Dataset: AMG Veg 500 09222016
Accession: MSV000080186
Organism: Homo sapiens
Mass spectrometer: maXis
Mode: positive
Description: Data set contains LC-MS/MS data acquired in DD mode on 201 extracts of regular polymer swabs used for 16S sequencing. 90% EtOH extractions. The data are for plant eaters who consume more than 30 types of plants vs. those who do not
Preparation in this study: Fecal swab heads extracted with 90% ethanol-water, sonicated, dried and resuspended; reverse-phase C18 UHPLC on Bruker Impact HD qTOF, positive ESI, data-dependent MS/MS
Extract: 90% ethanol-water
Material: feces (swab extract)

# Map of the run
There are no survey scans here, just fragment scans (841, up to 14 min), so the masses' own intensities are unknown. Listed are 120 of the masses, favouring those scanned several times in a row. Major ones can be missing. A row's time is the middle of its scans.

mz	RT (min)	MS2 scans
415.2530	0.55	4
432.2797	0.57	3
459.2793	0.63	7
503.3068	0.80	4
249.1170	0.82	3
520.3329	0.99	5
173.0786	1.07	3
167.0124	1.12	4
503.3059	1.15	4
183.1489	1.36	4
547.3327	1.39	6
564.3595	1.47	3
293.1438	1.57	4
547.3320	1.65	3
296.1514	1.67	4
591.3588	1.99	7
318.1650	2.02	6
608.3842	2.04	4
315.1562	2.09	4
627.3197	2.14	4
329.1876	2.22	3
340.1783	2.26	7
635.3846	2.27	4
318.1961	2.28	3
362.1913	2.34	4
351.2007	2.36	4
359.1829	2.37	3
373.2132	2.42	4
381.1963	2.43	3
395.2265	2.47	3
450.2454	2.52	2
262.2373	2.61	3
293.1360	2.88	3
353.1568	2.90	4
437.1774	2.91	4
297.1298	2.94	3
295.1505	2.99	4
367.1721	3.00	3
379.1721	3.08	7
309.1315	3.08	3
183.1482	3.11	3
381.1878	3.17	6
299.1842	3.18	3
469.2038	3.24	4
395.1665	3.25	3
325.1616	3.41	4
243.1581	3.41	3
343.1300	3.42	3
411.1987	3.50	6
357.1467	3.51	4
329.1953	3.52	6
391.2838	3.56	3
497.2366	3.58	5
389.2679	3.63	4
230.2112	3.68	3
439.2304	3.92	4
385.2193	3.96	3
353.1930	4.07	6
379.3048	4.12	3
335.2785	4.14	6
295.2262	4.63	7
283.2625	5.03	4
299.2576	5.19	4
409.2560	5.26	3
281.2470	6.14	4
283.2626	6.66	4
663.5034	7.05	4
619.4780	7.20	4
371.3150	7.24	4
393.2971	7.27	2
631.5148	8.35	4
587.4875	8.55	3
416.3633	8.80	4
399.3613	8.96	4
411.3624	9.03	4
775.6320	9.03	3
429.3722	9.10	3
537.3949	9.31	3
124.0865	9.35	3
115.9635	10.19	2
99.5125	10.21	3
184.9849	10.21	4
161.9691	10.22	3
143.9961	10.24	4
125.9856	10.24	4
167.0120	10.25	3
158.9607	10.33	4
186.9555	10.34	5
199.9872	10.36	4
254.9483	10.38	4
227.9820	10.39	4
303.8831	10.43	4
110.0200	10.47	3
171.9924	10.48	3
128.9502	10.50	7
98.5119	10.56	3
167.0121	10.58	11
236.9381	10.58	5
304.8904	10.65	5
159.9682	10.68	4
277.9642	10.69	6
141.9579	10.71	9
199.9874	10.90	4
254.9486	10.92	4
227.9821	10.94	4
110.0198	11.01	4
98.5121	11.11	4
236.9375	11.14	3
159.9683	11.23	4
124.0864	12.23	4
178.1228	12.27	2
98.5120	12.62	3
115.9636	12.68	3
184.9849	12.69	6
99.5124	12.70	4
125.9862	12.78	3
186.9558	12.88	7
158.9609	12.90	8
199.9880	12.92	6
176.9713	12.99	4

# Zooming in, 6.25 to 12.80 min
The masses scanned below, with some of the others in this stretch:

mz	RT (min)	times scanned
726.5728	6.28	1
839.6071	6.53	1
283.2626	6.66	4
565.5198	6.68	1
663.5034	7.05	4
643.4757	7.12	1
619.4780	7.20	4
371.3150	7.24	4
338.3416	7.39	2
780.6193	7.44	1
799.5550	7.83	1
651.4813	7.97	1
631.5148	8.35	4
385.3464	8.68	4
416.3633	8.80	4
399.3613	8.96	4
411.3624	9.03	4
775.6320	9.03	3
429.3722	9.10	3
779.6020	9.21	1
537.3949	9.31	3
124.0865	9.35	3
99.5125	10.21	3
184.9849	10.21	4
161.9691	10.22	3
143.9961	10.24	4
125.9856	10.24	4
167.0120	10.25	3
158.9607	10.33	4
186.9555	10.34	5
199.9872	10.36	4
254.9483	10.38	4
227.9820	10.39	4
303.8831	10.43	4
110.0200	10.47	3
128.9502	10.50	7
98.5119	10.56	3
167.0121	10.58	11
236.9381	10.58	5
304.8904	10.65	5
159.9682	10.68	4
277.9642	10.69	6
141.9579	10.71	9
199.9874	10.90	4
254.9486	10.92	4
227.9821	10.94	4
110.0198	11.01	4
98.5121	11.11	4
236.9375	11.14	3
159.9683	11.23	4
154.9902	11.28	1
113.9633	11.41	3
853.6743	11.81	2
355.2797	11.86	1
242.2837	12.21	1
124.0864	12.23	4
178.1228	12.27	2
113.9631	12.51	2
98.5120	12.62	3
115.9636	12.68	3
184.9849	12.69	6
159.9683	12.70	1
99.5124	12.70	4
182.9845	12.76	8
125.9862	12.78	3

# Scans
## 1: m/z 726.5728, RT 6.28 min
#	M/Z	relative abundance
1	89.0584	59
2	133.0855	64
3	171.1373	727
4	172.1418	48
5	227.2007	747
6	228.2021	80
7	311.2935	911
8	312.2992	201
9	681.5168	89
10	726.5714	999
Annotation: C38H80NO11+; most likely C38H76O11 as [M+NH4]+. No structure assigned. Estimated probability 0.96. Likely class: Fatty Acyls.
Fragment ions:
- m/z 171.1373 C10H19O2+
- m/z 227.2007 C14H27O2+
- m/z 311.2935 C20H39O2+
- m/z 681.5168 C36H73O11+ loss of C2H7N
- m/z 726.5714 C38H80NO11+ (precursor)
Structure candidates for C38H76O11 [M+NH4]+, most likely first:
- CCCCCCCCCCCCCCCCCC(=O)OCCOCCOCCOCCOCCOCCOCCOCCOCCOCC (0.49)
- CCCCCCCCCCCCOCCOCCOCCOCCOCCOCCOCCOCCOCCOC(=O)CCCCCCC (0.10)
- CCCCCCCCC=CCCCCCCCCOCCOCCOCCOCCOCCOCCOCCOCCOCCOCCO (0.09)
- CCCCCCCCCCCC(=O)OCCOCCOCCOCCOCCOCCOCCOCCOCCOCCCCCCCC (0.03)
- none of these (0.29)

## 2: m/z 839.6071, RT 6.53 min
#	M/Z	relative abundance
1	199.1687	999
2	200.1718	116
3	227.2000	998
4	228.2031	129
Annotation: Best ion formula, uncertain: C44H87O14+. This ion alone may not settle the call. Estimated probability 0.57.
Fragment ions:
- m/z 199.1687 C12H23O2+
- m/z 227.2000 C14H27O2+

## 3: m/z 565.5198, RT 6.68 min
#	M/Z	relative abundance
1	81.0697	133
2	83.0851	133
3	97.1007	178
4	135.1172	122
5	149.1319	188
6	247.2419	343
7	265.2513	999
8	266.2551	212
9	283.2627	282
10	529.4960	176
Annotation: The ion is C36H69O4+. Estimated probability 1.00. Likely class: Fatty Acyls.
Fragment ions:
- m/z 81.0697 C6H9+
- m/z 83.0851 C6H11+
- m/z 97.1007 C7H13+
- m/z 135.1172 C10H15+
- m/z 149.1319 C11H17+
- m/z 247.2419 C18H31+
- m/z 265.2513 C18H33O+
- m/z 283.2627 C18H35O2+
- m/z 529.4960 C36H65O2+ loss of 2 H2O

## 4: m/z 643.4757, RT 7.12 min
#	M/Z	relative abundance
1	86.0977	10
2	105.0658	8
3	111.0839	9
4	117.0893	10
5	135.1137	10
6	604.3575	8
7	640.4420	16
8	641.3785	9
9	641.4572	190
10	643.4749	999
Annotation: Best ion formula, uncertain: C34H68NaO9+. A better scan would help confirm this.

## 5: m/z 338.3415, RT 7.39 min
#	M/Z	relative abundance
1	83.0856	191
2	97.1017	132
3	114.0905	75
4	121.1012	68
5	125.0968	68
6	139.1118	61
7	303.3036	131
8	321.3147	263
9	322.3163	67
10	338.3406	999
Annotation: [M+H]+ of FA 22:1 amide, C22H43NO; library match, given at the level the spectrum supports. Double-bond position and branching are not determined. (fatty acid amide).
Fragment ions:
- m/z 83.0856 C6H11+
- m/z 97.1017 C7H13+
- m/z 114.0905 C6H12NO+
- m/z 121.1012 C9H13+
- m/z 139.1118 C9H15O+ loss of C13H29N
- m/z 303.3036 C22H39+ loss of H2O + NH3
- m/z 321.3147 C22H41O+ loss of NH3
- m/z 338.3406 C22H44NO+ (precursor)

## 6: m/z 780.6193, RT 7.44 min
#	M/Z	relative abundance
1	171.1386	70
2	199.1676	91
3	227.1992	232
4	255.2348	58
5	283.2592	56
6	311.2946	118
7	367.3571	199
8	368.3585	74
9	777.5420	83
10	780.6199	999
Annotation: By mass alone: 171.1386 C10H19O2+.

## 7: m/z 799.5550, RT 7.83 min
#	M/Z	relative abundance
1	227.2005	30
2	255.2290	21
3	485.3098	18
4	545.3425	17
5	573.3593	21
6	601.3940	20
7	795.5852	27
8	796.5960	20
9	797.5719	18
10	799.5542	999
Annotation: Unassigned.

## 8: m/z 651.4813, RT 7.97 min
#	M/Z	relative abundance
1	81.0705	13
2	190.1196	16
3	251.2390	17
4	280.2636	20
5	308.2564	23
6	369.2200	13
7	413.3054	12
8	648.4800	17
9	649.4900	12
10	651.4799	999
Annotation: By mass alone: 81.0705 C6H9+.

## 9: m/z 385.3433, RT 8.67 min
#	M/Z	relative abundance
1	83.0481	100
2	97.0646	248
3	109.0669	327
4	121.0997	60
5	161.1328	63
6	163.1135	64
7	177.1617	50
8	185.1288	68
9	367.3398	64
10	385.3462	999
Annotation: By mass alone: 161.1328 C12H17+.

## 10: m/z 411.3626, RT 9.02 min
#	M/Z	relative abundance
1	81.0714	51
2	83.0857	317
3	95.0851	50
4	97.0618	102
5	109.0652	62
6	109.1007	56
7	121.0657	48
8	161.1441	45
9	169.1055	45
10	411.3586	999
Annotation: The ion is C29H47O+. Estimated probability 0.91. Likely class: Steroids and steroid derivatives.
Fragment ions:
- m/z 83.0857 C6H11+
- m/z 95.0851 C7H11+
- m/z 109.0652 C7H9O+
- m/z 109.1007 C8H13+
- m/z 411.3586 C29H47O+ (precursor)
Structure candidates for C29H46O [M+H]+, most likely first:
- Stigmasta-4,22-dien-3-one, CCC(C=CC(C)C1CCC2C3CCC4=CC(=O)CCC4(C)C3CCC12C)C(C)C (0.22)
- C#CC(CCC(C)C1CCC2C3CC=C4CC(O)CCC4(C)C3CCC12C)C(C)C (0.17)
- C=C(C)C(C)(C)CCC(C)C1CCC2C3CCC4=CC(=O)CCC4(C)C3CCC12C (0.09)
- CC(C)=C(C)CCC(C)C1CCC2C3C(C)CC4=CC(=O)CCC4(C)C3CCC12C (0.09)
- none of these (0.43)

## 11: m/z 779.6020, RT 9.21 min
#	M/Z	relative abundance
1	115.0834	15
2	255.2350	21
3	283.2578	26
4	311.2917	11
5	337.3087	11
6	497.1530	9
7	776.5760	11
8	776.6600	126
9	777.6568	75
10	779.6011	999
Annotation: No confident match or formula.

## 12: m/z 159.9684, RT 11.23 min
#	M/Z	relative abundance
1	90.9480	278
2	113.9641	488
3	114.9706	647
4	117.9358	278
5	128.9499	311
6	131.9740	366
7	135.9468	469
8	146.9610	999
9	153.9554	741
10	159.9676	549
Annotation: Likely inorganic or metal-containing ion. Estimated probability 0.80.

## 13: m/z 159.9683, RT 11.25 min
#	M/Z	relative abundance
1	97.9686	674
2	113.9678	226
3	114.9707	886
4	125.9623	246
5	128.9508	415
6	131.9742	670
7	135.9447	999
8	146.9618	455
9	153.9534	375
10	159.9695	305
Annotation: Likely inorganic or metal-containing ion. Estimated probability 0.80.

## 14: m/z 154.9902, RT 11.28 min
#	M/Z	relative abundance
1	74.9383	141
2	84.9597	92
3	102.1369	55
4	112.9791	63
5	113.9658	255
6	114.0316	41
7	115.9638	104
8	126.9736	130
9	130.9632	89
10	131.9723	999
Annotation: Likely inorganic or metal-containing ion. Estimated probability 0.65.

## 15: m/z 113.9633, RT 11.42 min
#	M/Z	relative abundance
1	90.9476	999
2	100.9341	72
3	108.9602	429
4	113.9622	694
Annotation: Probably not a sample metabolite as such: iron adduct ion, FeC2H4NO+. A better scan would help confirm this. Estimated probability 0.94.

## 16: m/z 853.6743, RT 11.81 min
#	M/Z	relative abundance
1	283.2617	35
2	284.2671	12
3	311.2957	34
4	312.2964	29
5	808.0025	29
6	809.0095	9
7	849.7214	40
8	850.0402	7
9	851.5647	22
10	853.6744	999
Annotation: The ion is C48H94NaO10+. This ion alone may not settle the call.

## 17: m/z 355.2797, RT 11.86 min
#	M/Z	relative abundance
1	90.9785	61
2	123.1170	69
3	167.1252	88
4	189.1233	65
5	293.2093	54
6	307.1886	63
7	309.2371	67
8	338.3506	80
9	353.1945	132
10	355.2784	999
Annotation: Precursor loses C2H6O to 309.2371. By mass alone: 123.1170 C9H15+.

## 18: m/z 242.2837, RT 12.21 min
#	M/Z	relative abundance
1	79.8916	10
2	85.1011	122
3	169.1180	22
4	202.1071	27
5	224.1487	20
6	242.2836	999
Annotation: The ion is C16H36N+. Estimated probability 1.00. Likely class: Organonitrogen compounds.
Fragment ions:
- m/z 85.1011 C6H13+ loss of C10H23N
- m/z 242.2836 C16H36N+ (precursor)

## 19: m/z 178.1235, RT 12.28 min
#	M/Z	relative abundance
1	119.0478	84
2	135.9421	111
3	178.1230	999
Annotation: Best ion formula, uncertain: C11H16NO+. A better scan would help confirm this.

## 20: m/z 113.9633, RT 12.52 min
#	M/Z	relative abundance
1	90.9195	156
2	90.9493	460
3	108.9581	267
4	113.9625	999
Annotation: Probably not a sample metabolite as such: iron adduct ion, FeC2H4NO+. A better scan would help confirm this. Estimated probability 0.93.

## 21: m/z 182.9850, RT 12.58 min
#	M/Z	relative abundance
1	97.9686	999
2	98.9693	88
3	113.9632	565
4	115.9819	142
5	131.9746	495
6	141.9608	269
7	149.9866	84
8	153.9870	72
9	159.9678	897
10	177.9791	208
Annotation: Likely inorganic or metal-containing ion. Estimated probability 0.80.

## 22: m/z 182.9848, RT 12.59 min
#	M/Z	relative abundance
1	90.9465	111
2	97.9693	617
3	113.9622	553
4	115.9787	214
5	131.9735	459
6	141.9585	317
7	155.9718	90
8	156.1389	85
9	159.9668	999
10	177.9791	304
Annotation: Likely inorganic or metal-containing ion. Estimated probability 0.80.

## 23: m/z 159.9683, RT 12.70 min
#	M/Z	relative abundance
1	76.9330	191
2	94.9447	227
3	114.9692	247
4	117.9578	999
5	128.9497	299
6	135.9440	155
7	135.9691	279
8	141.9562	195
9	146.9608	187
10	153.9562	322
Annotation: Likely inorganic or metal-containing ion. Estimated probability 0.80.

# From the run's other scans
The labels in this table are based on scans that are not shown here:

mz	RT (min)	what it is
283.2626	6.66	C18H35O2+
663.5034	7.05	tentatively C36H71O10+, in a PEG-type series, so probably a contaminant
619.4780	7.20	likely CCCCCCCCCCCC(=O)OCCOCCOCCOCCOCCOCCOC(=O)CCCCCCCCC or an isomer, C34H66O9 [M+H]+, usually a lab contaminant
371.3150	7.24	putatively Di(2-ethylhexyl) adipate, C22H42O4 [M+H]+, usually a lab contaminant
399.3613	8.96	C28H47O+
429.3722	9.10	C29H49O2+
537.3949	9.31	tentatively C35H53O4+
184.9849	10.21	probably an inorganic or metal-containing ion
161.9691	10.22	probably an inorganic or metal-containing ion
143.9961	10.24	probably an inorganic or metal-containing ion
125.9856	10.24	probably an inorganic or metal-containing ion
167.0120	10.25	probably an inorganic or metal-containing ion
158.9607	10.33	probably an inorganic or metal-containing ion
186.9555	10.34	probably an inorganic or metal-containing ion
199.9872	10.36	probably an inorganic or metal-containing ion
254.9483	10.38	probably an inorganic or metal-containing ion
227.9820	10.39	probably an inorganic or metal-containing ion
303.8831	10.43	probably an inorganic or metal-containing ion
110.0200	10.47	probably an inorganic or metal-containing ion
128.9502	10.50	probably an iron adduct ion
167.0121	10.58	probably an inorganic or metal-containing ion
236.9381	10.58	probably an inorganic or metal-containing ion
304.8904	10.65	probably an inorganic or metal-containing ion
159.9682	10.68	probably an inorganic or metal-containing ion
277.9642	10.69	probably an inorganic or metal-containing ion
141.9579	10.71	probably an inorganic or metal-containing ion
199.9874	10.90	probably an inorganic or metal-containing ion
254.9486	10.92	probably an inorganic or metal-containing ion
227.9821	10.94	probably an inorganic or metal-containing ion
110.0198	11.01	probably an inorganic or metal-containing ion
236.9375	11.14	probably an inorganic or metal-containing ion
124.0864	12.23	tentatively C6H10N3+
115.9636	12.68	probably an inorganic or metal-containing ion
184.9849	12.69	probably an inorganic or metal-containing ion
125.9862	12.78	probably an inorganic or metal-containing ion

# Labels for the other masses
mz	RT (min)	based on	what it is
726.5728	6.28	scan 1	probably C38H76O11 [M+NH4]+
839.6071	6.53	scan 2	tentatively C44H87O14+
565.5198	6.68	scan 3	C36H69O4+
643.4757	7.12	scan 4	tentatively C34H68NaO9+
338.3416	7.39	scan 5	putatively FA 22:1 amide, C22H43NO [M+H]+, usually a lab contaminant
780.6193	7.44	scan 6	not assigned
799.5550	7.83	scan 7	not assigned
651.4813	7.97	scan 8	not assigned
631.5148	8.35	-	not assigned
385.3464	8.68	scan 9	not assigned
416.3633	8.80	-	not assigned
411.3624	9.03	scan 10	C29H47O+
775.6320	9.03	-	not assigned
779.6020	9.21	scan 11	not assigned
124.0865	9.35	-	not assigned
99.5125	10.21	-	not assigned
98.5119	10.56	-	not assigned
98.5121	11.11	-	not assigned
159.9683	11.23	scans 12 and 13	probably an inorganic or metal-containing ion
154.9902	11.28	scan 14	probably an inorganic or metal-containing ion
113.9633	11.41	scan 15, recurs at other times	probably an iron adduct ion (perhaps background, or a peak's tail)
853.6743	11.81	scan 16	probably C48H94NaO10+
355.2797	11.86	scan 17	not assigned
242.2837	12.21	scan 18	C16H36N+
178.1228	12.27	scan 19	tentatively C11H16NO+
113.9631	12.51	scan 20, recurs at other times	probably an iron adduct ion (perhaps background, or a peak's tail)
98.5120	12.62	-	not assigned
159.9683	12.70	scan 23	probably an inorganic or metal-containing ion
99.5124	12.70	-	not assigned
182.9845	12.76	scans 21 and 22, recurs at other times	probably an inorganic or metal-containing ion (perhaps background, or a peak's tail)